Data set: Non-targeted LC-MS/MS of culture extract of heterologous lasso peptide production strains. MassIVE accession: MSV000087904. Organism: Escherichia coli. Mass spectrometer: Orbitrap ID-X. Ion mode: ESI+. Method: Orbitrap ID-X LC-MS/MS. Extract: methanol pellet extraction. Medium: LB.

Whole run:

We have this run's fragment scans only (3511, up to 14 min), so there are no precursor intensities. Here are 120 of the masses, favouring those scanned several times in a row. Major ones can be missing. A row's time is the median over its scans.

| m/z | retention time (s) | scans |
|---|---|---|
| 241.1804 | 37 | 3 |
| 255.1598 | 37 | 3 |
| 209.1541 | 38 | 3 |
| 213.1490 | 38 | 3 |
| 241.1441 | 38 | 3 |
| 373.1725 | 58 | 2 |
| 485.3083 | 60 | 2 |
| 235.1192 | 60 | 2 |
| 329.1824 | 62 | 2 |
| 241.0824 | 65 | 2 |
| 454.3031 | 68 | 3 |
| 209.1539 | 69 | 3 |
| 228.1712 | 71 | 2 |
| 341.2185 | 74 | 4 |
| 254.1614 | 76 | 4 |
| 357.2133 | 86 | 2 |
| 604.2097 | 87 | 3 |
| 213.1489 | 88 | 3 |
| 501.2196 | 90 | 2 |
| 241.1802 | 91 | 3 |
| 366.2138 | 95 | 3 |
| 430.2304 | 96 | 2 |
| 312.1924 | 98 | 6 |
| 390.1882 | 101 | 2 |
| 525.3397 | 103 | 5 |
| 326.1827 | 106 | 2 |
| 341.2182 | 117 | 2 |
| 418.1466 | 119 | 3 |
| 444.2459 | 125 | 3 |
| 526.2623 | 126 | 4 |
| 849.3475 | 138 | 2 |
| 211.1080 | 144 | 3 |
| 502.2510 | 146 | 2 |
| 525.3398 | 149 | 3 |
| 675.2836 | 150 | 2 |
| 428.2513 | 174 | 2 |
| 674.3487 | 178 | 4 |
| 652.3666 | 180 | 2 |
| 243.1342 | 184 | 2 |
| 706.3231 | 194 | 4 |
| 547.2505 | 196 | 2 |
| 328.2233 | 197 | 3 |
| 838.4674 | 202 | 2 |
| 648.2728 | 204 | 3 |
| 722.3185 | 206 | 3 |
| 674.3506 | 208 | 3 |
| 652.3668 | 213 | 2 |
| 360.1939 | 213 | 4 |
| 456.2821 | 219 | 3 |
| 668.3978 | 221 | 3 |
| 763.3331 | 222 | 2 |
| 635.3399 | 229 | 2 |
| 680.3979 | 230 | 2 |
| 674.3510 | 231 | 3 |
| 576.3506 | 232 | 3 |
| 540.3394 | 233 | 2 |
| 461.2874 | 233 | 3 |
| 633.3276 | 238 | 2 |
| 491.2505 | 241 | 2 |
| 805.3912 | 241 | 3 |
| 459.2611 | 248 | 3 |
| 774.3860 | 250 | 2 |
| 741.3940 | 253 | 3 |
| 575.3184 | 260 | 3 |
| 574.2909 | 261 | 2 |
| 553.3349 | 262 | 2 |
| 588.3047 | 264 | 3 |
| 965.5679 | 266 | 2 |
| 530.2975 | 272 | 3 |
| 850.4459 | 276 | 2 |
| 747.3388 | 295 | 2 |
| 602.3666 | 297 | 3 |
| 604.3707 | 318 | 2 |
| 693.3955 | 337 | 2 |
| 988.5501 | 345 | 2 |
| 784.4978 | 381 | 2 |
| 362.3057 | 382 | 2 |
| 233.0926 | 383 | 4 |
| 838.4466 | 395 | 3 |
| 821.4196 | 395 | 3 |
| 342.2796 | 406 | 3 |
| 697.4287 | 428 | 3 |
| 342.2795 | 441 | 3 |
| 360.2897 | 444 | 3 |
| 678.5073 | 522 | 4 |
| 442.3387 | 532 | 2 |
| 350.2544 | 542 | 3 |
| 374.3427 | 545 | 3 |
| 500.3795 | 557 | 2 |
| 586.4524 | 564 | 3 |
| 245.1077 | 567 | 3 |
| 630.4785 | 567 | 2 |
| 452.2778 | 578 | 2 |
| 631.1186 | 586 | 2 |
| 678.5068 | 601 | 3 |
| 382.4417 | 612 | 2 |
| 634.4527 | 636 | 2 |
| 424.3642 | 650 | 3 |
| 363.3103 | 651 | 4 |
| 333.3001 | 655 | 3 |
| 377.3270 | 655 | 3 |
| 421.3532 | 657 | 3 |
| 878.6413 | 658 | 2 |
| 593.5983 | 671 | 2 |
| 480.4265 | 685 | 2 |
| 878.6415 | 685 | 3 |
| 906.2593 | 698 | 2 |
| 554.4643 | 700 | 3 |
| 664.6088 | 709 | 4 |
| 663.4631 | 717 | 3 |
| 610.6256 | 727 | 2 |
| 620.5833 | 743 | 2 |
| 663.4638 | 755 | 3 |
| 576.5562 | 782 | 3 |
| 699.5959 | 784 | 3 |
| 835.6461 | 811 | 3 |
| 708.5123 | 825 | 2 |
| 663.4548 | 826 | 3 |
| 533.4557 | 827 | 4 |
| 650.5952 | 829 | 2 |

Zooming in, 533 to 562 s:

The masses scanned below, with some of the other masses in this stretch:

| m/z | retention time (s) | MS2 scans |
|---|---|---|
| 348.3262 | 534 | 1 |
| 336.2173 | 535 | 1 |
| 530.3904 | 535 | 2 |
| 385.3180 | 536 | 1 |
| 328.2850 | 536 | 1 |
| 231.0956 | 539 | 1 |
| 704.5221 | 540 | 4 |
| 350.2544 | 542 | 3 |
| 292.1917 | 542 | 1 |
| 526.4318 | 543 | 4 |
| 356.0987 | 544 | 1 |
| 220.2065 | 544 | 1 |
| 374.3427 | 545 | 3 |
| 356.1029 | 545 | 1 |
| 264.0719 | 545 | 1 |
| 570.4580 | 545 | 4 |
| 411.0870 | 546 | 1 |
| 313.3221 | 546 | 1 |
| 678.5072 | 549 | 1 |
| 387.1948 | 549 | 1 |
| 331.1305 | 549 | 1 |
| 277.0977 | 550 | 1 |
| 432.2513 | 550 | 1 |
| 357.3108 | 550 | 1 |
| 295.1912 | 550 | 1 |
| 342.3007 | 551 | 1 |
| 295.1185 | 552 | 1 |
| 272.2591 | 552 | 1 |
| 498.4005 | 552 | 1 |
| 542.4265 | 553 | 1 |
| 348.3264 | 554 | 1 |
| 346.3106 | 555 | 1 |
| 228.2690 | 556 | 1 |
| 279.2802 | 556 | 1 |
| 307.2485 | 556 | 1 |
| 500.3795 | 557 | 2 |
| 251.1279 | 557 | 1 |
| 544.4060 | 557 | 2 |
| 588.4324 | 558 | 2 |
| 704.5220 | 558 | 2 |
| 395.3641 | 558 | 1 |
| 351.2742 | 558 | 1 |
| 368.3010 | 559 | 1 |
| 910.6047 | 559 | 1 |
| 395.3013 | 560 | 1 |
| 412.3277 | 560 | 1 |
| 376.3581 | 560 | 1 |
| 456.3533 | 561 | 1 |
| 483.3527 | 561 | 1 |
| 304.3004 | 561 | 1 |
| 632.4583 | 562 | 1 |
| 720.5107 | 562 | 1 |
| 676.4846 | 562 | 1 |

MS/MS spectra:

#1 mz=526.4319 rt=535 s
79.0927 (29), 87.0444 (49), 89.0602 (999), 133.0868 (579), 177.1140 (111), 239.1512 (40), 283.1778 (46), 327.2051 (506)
Likely formula C27H56O8 ([M+NH4]+, ion C27H60NO8+). Class: Organooxygen compounds.
Fragment ions:
- m/z 87.0444 C4H7O2+
Chance of each structure for C27H56O8 [M+NH4]+:
- CCCCCCCCCCCCCOCCOCCOCCOCCOCCOCCOCCO: 0.19
- CCCCCCCCCCCC(C)OCCOCCOCCOCCOCCOCCOCCO (in silico): 0.10
- not listed: 0.71

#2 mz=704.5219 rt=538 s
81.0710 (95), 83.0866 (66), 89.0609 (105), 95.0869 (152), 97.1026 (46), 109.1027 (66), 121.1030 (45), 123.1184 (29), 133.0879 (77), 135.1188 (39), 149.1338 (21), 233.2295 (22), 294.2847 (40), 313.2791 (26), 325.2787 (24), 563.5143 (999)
The ion is C38H75NO8P+. Class: Glycerophospholipids.
Fragment ions:
- m/z 563.5143 C33H72O4P+

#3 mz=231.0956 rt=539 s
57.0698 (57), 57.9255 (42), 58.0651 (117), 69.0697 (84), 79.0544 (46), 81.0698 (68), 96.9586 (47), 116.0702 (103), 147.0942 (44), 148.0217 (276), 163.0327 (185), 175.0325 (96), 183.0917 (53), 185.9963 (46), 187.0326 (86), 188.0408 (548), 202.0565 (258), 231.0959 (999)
Tentative composition C13H15N2S+.
Fragment ions:
- m/z 231.0959 C13H15N2S+ (precursor)
- m/z 202.0565 C11H10N2S+•
- m/z 188.0408 C10H8N2S+•
- m/z 187.0326 C10H7N2S+ loss of C3H8
- m/z 183.0917 C12H11N2+ loss of CH4S
- m/z 175.0325 C9H7N2S+ loss of C4H8
- m/z 163.0327 C8H7N2S+ loss of C5H8
- m/z 148.0217 C8H6NS+ loss of C5H9N
- m/z 81.0698 C6H9+
- m/z 79.0544 C6H7+
- m/z 69.0697 C5H9+
- m/z 58.0651 C3H8N+
- m/z 57.0698 C4H9+

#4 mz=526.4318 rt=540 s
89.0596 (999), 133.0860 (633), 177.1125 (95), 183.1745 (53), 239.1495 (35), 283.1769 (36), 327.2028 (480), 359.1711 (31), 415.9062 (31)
Likely formula C27H56O8 ([M+NH4]+, ion C27H60NO8+). Class: Organooxygen compounds.
Fragment ions:
- m/z 183.1745 C12H23O+
Chance of each structure for C27H56O8 [M+NH4]+:
- CCCCCCCCCCCCCOCCOCCOCCOCCOCCOCCOCCO: 0.19
- CCCCCCCCCCCC(C)OCCOCCOCCOCCOCCOCCOCCO (in silico): 0.10
- not listed: 0.71

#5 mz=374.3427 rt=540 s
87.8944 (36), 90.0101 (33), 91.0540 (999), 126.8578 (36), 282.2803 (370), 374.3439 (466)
The ion is C25H44NO+.
Fragment ions:
- m/z 374.3439 C25H44NO+ (precursor)
- m/z 91.0540 C7H7+

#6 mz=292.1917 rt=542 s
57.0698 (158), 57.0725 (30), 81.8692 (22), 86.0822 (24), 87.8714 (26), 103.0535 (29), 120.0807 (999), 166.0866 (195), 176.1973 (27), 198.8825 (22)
[M+H]+ of C17H25NO3, probably Phe-C8:0, CCCCCCCC(=O)NC(Cc1ccccc1)C(=O)O. Class: Carboxylic acids and derivatives.
Fragment ions:
- m/z 166.0866 C9H12NO2+ (piece *NC(Cc1ccccc1)C(=O)O)
- m/z 120.0807 C8H10N+ phenylalanine immonium
- m/z 57.0698 C4H9+ (piece *CCCC)
Chance of each structure for C17H25NO3 [M+H]+:
- Phe-C8:0, CCCCCCCC(=O)NC(Cc1ccccc1)C(=O)O: 0.71
- not listed: 0.29

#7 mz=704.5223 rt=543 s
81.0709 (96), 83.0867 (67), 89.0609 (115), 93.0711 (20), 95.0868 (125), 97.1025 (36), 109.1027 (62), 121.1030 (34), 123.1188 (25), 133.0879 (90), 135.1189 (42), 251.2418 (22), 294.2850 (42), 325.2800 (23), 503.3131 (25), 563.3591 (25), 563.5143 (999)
The ion is C38H75NO8P+. Class: Glycerophospholipids.
Fragment ions:
- m/z 563.5143 C33H72O4P+

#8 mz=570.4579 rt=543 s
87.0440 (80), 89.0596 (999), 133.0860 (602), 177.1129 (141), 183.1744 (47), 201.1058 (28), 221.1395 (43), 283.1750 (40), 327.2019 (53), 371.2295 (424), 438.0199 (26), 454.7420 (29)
Likely formula C29H60O9 ([M+NH4]+, ion C29H64NO9+). Class: Organooxygen compounds.
Fragment ions:
- m/z 327.2019 C14H31O8+
- m/z 183.1744 C12H23O+
- m/z 177.1129 C8H17O4+
- m/z 133.0860 C6H13O3+
- m/z 89.0596 C4H9O2+
- m/z 87.0440 C4H7O2+
Chance of each structure for C29H60O9 [M+NH4]+:
- CCCCCCCCCCCC(C)OCCOCCOCCOCCOCCOCCOCCOCCO: 0.26
- CCCCCCCCCCCCCOCCOCCOCCOCCOCCOCCOCCOCCO: 0.14
- CCCCCCCCCCC(CC)OCCOCCOCCOCCOCCOCCOCCOCCO (in silico): 0.04
- CCCCCCC(CCCCCC)OCCOCCOCCOCCOCCOCCOCCOCCO (in silico): 0.03
- not listed: 0.53

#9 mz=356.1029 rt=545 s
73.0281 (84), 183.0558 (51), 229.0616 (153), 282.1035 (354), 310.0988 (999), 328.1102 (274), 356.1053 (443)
The ion is C21H14N3O3+.

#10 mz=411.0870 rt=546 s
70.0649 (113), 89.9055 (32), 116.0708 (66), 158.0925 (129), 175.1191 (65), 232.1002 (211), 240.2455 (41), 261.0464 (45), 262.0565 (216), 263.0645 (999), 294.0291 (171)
By mass alone: 158.0925 C6H12N3O2+, 116.0708 C5H10NO2+, 70.0649 C4H8N+. Tentative formulas, best first: C18H15N6O4S+ 0.12.

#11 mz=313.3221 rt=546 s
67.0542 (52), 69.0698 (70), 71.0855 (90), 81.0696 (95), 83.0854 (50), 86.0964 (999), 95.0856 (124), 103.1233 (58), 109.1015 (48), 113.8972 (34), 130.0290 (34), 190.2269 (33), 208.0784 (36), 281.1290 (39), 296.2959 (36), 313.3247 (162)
Level 3: C19H40N2O | [M+H]+ | CCCCCCCCCCCCCC(=O)NCCCCCN or isomer Chain isomers are possible.
Fragment ions:
- m/z 313.3247 C19H41N2O+ (precursor)
- m/z 296.2959 C19H38NO+ loss of NH3
- m/z 109.1015 C8H13+
- m/z 103.1233 C5H15N2+
- m/z 95.0856 C7H11+
- m/z 86.0964 C5H12N+
- m/z 81.0696 C6H9+
- m/z 71.0855 C5H11+
- m/z 69.0698 C5H9+

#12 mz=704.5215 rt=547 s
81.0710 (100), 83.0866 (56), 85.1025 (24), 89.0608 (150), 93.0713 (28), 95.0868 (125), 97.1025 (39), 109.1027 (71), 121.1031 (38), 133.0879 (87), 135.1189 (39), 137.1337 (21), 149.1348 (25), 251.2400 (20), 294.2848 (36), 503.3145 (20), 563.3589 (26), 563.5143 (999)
The ion is C38H75NO8P+. Class: Glycerophospholipids.
Fragment ions:
- m/z 563.5143 C33H72O4P+

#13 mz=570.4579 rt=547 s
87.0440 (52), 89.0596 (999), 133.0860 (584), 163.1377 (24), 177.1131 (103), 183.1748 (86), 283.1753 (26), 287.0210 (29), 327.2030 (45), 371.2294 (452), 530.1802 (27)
Likely formula C29H60O9 ([M+NH4]+, ion C29H64NO9+). Class: Organooxygen compounds.
Fragment ions:
- m/z 183.1748 C12H23O+
- m/z 133.0860 C6H13O3+
- m/z 89.0596 C4H9O2+
- m/z 87.0440 C4H7O2+
Chance of each structure for C29H60O9 [M+NH4]+:
- CCCCCCCCCCCC(C)OCCOCCOCCOCCOCCOCCOCCOCCO: 0.26
- CCCCCCCCCCCCCOCCOCCOCCOCCOCCOCCOCCOCCO: 0.14
- CCCCCCCCCCC(CC)OCCOCCOCCOCCOCCOCCOCCOCCO (in silico): 0.04
- CCCCCCC(CCCCCC)OCCOCCOCCOCCOCCOCCOCCOCCO (in silico): 0.03
- not listed: 0.53

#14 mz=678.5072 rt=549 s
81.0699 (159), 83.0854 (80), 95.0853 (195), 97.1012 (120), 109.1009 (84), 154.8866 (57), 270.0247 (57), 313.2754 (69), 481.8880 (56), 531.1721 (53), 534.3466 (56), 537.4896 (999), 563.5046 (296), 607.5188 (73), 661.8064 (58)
[M+H]+ of PE 31:0, C36H72NO8P (rule-based lipid annotation).
Fragment ions:
- m/z 537.4896 C34H65O4+
- m/z 109.1009 C8H13+
- m/z 97.1012 C7H13+
- m/z 95.0853 C7H11+
- m/z 83.0854 C6H11+
- m/z 81.0699 C6H9+

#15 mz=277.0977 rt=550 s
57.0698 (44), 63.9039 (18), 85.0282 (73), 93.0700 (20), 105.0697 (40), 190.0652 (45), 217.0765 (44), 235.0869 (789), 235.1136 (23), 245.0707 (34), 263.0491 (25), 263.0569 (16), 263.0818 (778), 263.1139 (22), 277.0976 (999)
Likely formula C17H12N2O2 ([M+H]+, ion C17H13N2O2+).
Fragment ions:
- m/z 277.0976 C17H13N2O2+ (precursor)
- m/z 263.0818 C16H11N2O2+ loss of CH2
- m/z 245.0707 C16H9N2O+ loss of CH4O
- m/z 235.0869 C15H11N2O+ loss of C2H2O
- m/z 217.0765 C15H9N2+ loss of C2H4O2
- m/z 190.0652 C14H8N+ loss of C3H5NO2
- m/z 85.0282 C4H5O2+

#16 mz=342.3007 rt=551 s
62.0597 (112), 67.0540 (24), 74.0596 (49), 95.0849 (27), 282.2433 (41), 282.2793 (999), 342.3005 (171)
Likely formula C20H39NO3 ([M+H]+, ion C20H40NO3+).
Fragment ions:
- m/z 342.3005 C20H40NO3+ (precursor)
- m/z 282.2793 C18H36NO+ loss of C2H4O2
- m/z 282.2433 C17H32NO2+ loss of C3H8O
- m/z 74.0596 C3H8NO+
- m/z 62.0597 C2H8NO+

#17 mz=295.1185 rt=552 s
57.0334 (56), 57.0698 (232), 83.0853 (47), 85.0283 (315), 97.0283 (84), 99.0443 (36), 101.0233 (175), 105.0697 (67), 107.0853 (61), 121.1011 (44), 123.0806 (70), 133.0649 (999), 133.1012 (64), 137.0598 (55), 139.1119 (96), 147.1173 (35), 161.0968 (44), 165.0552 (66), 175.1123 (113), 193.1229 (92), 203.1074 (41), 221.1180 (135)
The ion is C15H19O6+. May be an in-source fragment.
Fragment ions:
- m/z 221.1180 C13H17O3+ loss of C2H2O3
- m/z 203.1074 C13H15O2+ loss of C2H4O4
- m/z 193.1229 C12H17O2+
- m/z 175.1123 C12H15O+
- m/z 165.0552 C9H9O3+
- m/z 161.0968 C11H13O+
- m/z 139.1119 C9H15O+
- m/z 137.0598 C8H9O2+
- m/z 133.1012 C10H13+
- m/z 133.0649 C9H9O+
- m/z 123.0806 C8H11O+
- m/z 121.1011 C9H13+
- m/z 107.0853 C8H11+
- m/z 105.0697 C8H9+
- m/z 101.0233 C4H5O3+
- m/z 97.0283 C5H5O2+
- m/z 85.0283 C4H5O2+
- m/z 83.0853 C6H11+
- m/z 57.0698 C4H9+
- m/z 57.0334 C3H5O+

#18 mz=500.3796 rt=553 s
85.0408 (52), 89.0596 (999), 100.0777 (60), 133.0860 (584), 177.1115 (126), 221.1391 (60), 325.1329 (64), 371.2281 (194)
Likely formula C24H50O9 ([M+NH4]+, ion C24H54NO9+). Class: Organooxygen compounds.
Fragment ions:
- m/z 371.2281 C16H35O9+
- m/z 221.1391 C10H21O5+
- m/z 177.1115 C8H17O4+
- m/z 133.0860 C6H13O3+
- m/z 89.0596 C4H9O2+
Chance of each structure for C24H50O9 [M+NH4]+:
- CCCCCCCCOCCOCCOCCOCCOCCOCCOCCOCCO: 0.47
- CCCCC(CC)COCCOCCOCCOCCOCCOCCOCCOCCO: 0.05
- not listed: 0.48

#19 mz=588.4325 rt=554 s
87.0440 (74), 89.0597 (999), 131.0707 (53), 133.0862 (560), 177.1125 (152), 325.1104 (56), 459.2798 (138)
Likely formula C28H58O11 ([M+NH4]+, ion C28H62NO11+). Class: Organooxygen compounds.
Fragment ions:
- m/z 459.2798 C20H43O11+
- m/z 177.1125 C8H17O4+
- m/z 133.0862 C6H13O3+
- m/z 131.0707 C6H11O3+
- m/z 89.0597 C4H9O2+
- m/z 87.0440 C4H7O2+
Chance of each structure for C28H58O11 [M+NH4]+:
- CCCCCCCCOCCOCCOCCOCCOCCOCCOCCOCCOCCOCCO: 0.35
- CCCCC(CC)COCCOCCOCCOCCOCCOCCOCCOCCOCCOCCO: 0.07
- not listed: 0.58

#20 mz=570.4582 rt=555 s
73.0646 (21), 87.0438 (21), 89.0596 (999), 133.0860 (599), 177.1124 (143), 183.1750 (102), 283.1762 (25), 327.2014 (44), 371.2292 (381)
Likely formula C29H60O9 ([M+NH4]+, ion C29H64NO9+). Class: Organooxygen compounds.
Fragment ions:
- m/z 327.2014 C14H31O8+
- m/z 183.1750 C12H23O+
- m/z 177.1124 C8H17O4+
- m/z 133.0860 C6H13O3+
- m/z 89.0596 C4H9O2+
Chance of each structure for C29H60O9 [M+NH4]+:
- CCCCCCCCCCCC(C)OCCOCCOCCOCCOCCOCCOCCOCCO: 0.26
- CCCCCCCCCCCCCOCCOCCOCCOCCOCCOCCOCCOCCO: 0.14
- CCCCCCCCCCC(CC)OCCOCCOCCOCCOCCOCCOCCOCCO (in silico): 0.04
- CCCCCCC(CCCCCC)OCCOCCOCCOCCOCCOCCOCCOCCO (in silico): 0.03
- not listed: 0.53

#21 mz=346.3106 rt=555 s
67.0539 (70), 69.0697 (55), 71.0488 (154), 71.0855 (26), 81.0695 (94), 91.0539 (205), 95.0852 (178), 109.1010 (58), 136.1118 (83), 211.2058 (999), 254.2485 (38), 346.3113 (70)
Likely formula C23H40NO ([M]+, ion C23H40NO+). Class: Benzene and substituted derivatives.
Fragment ions:
- m/z 346.3113 C23H40NO+ (precursor)
- m/z 211.2058 C14H27O+
- m/z 136.1118 C9H14N+
- m/z 109.1010 C8H13+
- m/z 95.0852 C7H11+
- m/z 91.0539 C7H7+
- m/z 81.0695 C6H9+
- m/z 71.0488 C4H7O+
- m/z 69.0697 C5H9+
- m/z 67.0539 C5H7+
Chance of each structure for C23H40NO [M]+:
- CCCCCCCCCCC(=O)CCC[N+](C)(C)Cc1ccccc1 (in silico): 0.17
- not listed: 0.83

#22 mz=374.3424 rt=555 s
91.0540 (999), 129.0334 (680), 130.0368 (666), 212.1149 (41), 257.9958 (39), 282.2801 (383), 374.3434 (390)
The ion is C25H44NO+.
Fragment ions:
- m/z 374.3434 C25H44NO+ (precursor)
- m/z 282.2801 C18H36NO+ loss of C7H8
- m/z 91.0540 C7H7+
Chance of each structure:
- n-benzyloctadecanamide, CCCCCCCCCCCCCCCCCC(=O)NCc1ccccc1 as [M+H]+: 0.42
- benzyl-hexadecanoyl-dimethylazanium, CCCCCCCCCCCCCCCC(=O)[N+](C)(C)Cc1ccccc1 as [M]+: 0.03
- not listed: 0.55

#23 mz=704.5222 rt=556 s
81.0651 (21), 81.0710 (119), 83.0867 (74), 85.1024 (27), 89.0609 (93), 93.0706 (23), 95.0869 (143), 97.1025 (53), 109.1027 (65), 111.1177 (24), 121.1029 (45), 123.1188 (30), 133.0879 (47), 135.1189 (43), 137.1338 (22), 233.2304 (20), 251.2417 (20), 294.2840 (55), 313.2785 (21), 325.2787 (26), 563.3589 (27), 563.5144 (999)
The ion is C38H75NO8P+. Class: Glycerophospholipids.
Fragment ions:
- m/z 563.5144 C33H72O4P+

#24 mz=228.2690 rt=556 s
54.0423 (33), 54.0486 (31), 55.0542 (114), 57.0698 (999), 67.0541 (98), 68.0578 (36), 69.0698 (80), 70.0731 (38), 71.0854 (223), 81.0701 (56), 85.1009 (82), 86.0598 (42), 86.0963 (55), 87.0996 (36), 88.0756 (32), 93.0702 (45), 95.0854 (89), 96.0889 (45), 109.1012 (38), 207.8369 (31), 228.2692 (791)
The ion is C15H34N+. Class: Organonitrogen compounds.
Fragment ions:
- m/z 228.2692 C15H34N+ (precursor)
- m/z 86.0963 C5H12N+
- m/z 85.1009 C6H13+
- m/z 71.0854 C5H11+
- m/z 69.0698 C5H9+
- m/z 57.0698 C4H9+
- m/z 55.0542 C4H7+

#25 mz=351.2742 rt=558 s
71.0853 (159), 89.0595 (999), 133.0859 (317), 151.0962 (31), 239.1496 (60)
Likely formula C18H38O6 ([M+H]+, ion C18H39O6+). Class: Organooxygen compounds.
Fragment ions:
- m/z 239.1496 C10H23O6+
- m/z 133.0859 C6H13O3+
- m/z 89.0595 C4H9O2+
- m/z 71.0853 C5H11+
Chance of each structure for C18H38O6 [M+H]+:
- 3,6,9,12,15-Pentaoxatricosan-1-ol, CCCCCCCCOCCOCCOCCOCCOCCO: 0.50
- CCCCCC(CC)OCCOCCOCCOCCOCCO: 0.04
- not listed: 0.46

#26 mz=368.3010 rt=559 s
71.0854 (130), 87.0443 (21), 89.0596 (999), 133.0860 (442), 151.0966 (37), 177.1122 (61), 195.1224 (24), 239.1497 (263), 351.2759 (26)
Comes out with scan 25, and together they fit one molecule, C18H38O6, as [M+H]+ there and [M+NH4]+ here. [M+NH4]+ of C18H38O6, probably 3,6,9,12,15-Pentaoxatricosan-1-ol, CCCCCCCCOCCOCCOCCOCCOCCO. Class: Organooxygen compounds.
Fragment ions:
- m/z 239.1497 C10H23O6+ (piece *OCCOCCOCCOCCOCCO)
- m/z 177.1122 C8H17O4+ (piece *CCOCCOCCOCCO)
- m/z 133.0860 C6H13O3+ (piece *CCOCCOCCO)
- m/z 89.0596 C4H9O2+ (piece *CCOCCO)
- m/z 71.0854 C5H11+ (piece *CCCCC)
Chance of each structure for C18H38O6 [M+NH4]+:
- 3,6,9,12,15-Pentaoxatricosan-1-ol, CCCCCCCCOCCOCCOCCOCCOCCO: 0.71
- not listed: 0.29

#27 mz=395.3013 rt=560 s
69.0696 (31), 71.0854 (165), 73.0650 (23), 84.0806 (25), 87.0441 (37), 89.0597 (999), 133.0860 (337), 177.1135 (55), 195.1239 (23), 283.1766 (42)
Likely formula C20H42O7 ([M+H]+, ion C20H43O7+). Class: Organooxygen compounds.
Fragment ions:
- m/z 133.0860 C6H13O3+
- m/z 89.0597 C4H9O2+
- m/z 71.0854 C5H11+
Chance of each structure for C20H42O7 [M+H]+:
- CCCCCCCCOCCOCCOCCOCCOCCOCCO: 0.46
- not listed: 0.54

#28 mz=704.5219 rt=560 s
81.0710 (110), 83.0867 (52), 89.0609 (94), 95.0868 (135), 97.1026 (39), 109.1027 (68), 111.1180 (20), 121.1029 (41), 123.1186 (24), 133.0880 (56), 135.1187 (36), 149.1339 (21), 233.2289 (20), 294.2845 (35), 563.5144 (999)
The ion is C38H75NO8P+. Class: Glycerophospholipids.
Fragment ions:
- m/z 563.5144 C33H72O4P+

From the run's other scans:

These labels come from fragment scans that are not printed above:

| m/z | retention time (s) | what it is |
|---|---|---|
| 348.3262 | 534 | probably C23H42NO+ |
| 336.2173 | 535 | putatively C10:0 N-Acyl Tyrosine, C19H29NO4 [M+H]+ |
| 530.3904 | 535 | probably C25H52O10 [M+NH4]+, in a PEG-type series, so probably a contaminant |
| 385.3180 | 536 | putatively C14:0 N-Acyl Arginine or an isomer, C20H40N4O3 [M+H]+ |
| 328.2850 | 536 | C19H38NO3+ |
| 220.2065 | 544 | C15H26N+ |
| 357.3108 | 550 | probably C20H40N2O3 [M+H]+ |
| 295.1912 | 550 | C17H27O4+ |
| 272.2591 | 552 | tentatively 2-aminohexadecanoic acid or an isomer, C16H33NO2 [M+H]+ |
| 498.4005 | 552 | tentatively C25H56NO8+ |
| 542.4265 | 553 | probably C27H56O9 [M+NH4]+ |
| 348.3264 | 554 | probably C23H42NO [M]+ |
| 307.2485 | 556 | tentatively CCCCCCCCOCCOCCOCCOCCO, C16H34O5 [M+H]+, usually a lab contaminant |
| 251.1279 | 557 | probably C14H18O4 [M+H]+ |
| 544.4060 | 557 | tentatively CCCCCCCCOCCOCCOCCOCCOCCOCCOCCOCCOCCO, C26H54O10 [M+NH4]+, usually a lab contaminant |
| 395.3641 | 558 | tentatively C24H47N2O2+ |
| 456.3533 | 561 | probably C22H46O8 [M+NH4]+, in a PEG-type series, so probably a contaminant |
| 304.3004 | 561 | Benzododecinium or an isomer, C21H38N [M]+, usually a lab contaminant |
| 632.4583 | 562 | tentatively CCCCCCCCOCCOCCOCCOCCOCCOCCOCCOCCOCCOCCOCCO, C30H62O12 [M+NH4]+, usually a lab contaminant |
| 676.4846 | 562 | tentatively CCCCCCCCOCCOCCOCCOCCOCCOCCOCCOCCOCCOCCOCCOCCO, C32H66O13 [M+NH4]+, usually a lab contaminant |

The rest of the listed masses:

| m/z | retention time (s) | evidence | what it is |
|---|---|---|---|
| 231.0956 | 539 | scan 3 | tentatively C13H15N2S+ |
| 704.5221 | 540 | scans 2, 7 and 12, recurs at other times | C38H75NO8P+ (perhaps background, or a peak's tail) |
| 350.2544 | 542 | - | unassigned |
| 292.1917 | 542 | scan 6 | likely Phe-C8:0, C17H25NO3 [M+H]+ |
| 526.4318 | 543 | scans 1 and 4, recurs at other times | probably C27H56O8 [M+NH4]+ (perhaps background, or a peak's tail) |
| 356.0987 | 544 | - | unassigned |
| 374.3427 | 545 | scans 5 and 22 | C25H44NO+ |
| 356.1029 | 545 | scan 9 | probably C21H14N3O3+ |
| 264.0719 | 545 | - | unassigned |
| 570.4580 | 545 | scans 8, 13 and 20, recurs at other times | probably C29H60O9 [M+NH4]+ (perhaps background, or a peak's tail) |
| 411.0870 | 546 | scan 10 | unassigned |
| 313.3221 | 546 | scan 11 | tentatively CCCCCCCCCCCCCC(=O)NCCCCCN or an isomer, C19H40N2O [M+H]+ |
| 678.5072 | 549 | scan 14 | PE 31:0, C36H72NO8P [M+H]+ |
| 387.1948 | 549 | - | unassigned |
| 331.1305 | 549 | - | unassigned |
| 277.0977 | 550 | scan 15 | probably C17H12N2O2 [M+H]+ |
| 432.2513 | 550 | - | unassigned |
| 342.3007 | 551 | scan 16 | probably C20H39NO3 [M+H]+ |
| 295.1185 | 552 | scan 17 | C15H19O6+ |
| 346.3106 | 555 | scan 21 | probably C23H40NO [M]+ |
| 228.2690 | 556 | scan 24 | C15H34N+ |
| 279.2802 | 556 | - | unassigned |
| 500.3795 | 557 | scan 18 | probably C24H50O9 [M+NH4]+, in a PEG-type series, so probably a contaminant |
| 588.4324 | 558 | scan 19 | probably C28H58O11 [M+NH4]+, in a PEG-type series, so probably a contaminant |
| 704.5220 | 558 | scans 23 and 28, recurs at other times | C38H75NO8P+ (perhaps background, or a peak's tail) |
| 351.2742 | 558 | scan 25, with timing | probably [M+H]+ of the molecule that gives 368.3010 (likely 3,6,9,12,15-Pentaoxatricosan-1-ol), usually a lab contaminant |
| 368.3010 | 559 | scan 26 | likely 3,6,9,12,15-Pentaoxatricosan-1-ol, C18H38O6 [M+NH4]+, usually a lab contaminant |
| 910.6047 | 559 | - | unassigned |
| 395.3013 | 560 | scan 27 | probably C20H42O7 [M+H]+ |
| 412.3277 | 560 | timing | probably [M+NH4]+ of the molecule that gives 395.3013 (C20H42O7) |
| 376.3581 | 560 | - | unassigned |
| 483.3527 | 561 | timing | probably [M+H]+ of the molecule that gives 500.3795 (C24H50O9), in a PEG-type series, so probably a contaminant |
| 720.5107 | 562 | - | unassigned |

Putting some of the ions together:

- At 557 s, 2 masses probably come from one molecule, C24H50O9, in a PEG-type series, so probably a contaminant: 500.3795 [M+NH4]+ and 483.3527 [M+H]+.
- At 559 s, 2 masses probably come from one molecule, likely 3,6,9,12,15-Pentaoxatricosan-1-ol (C18H38O6), usually a lab contaminant: 368.3010 [M+NH4]+ and 351.2742 [M+H]+.
- At 560 s, 2 masses probably come from one molecule, C20H42O7: 395.3013 [M+H]+ and 412.3277 [M+NH4]+.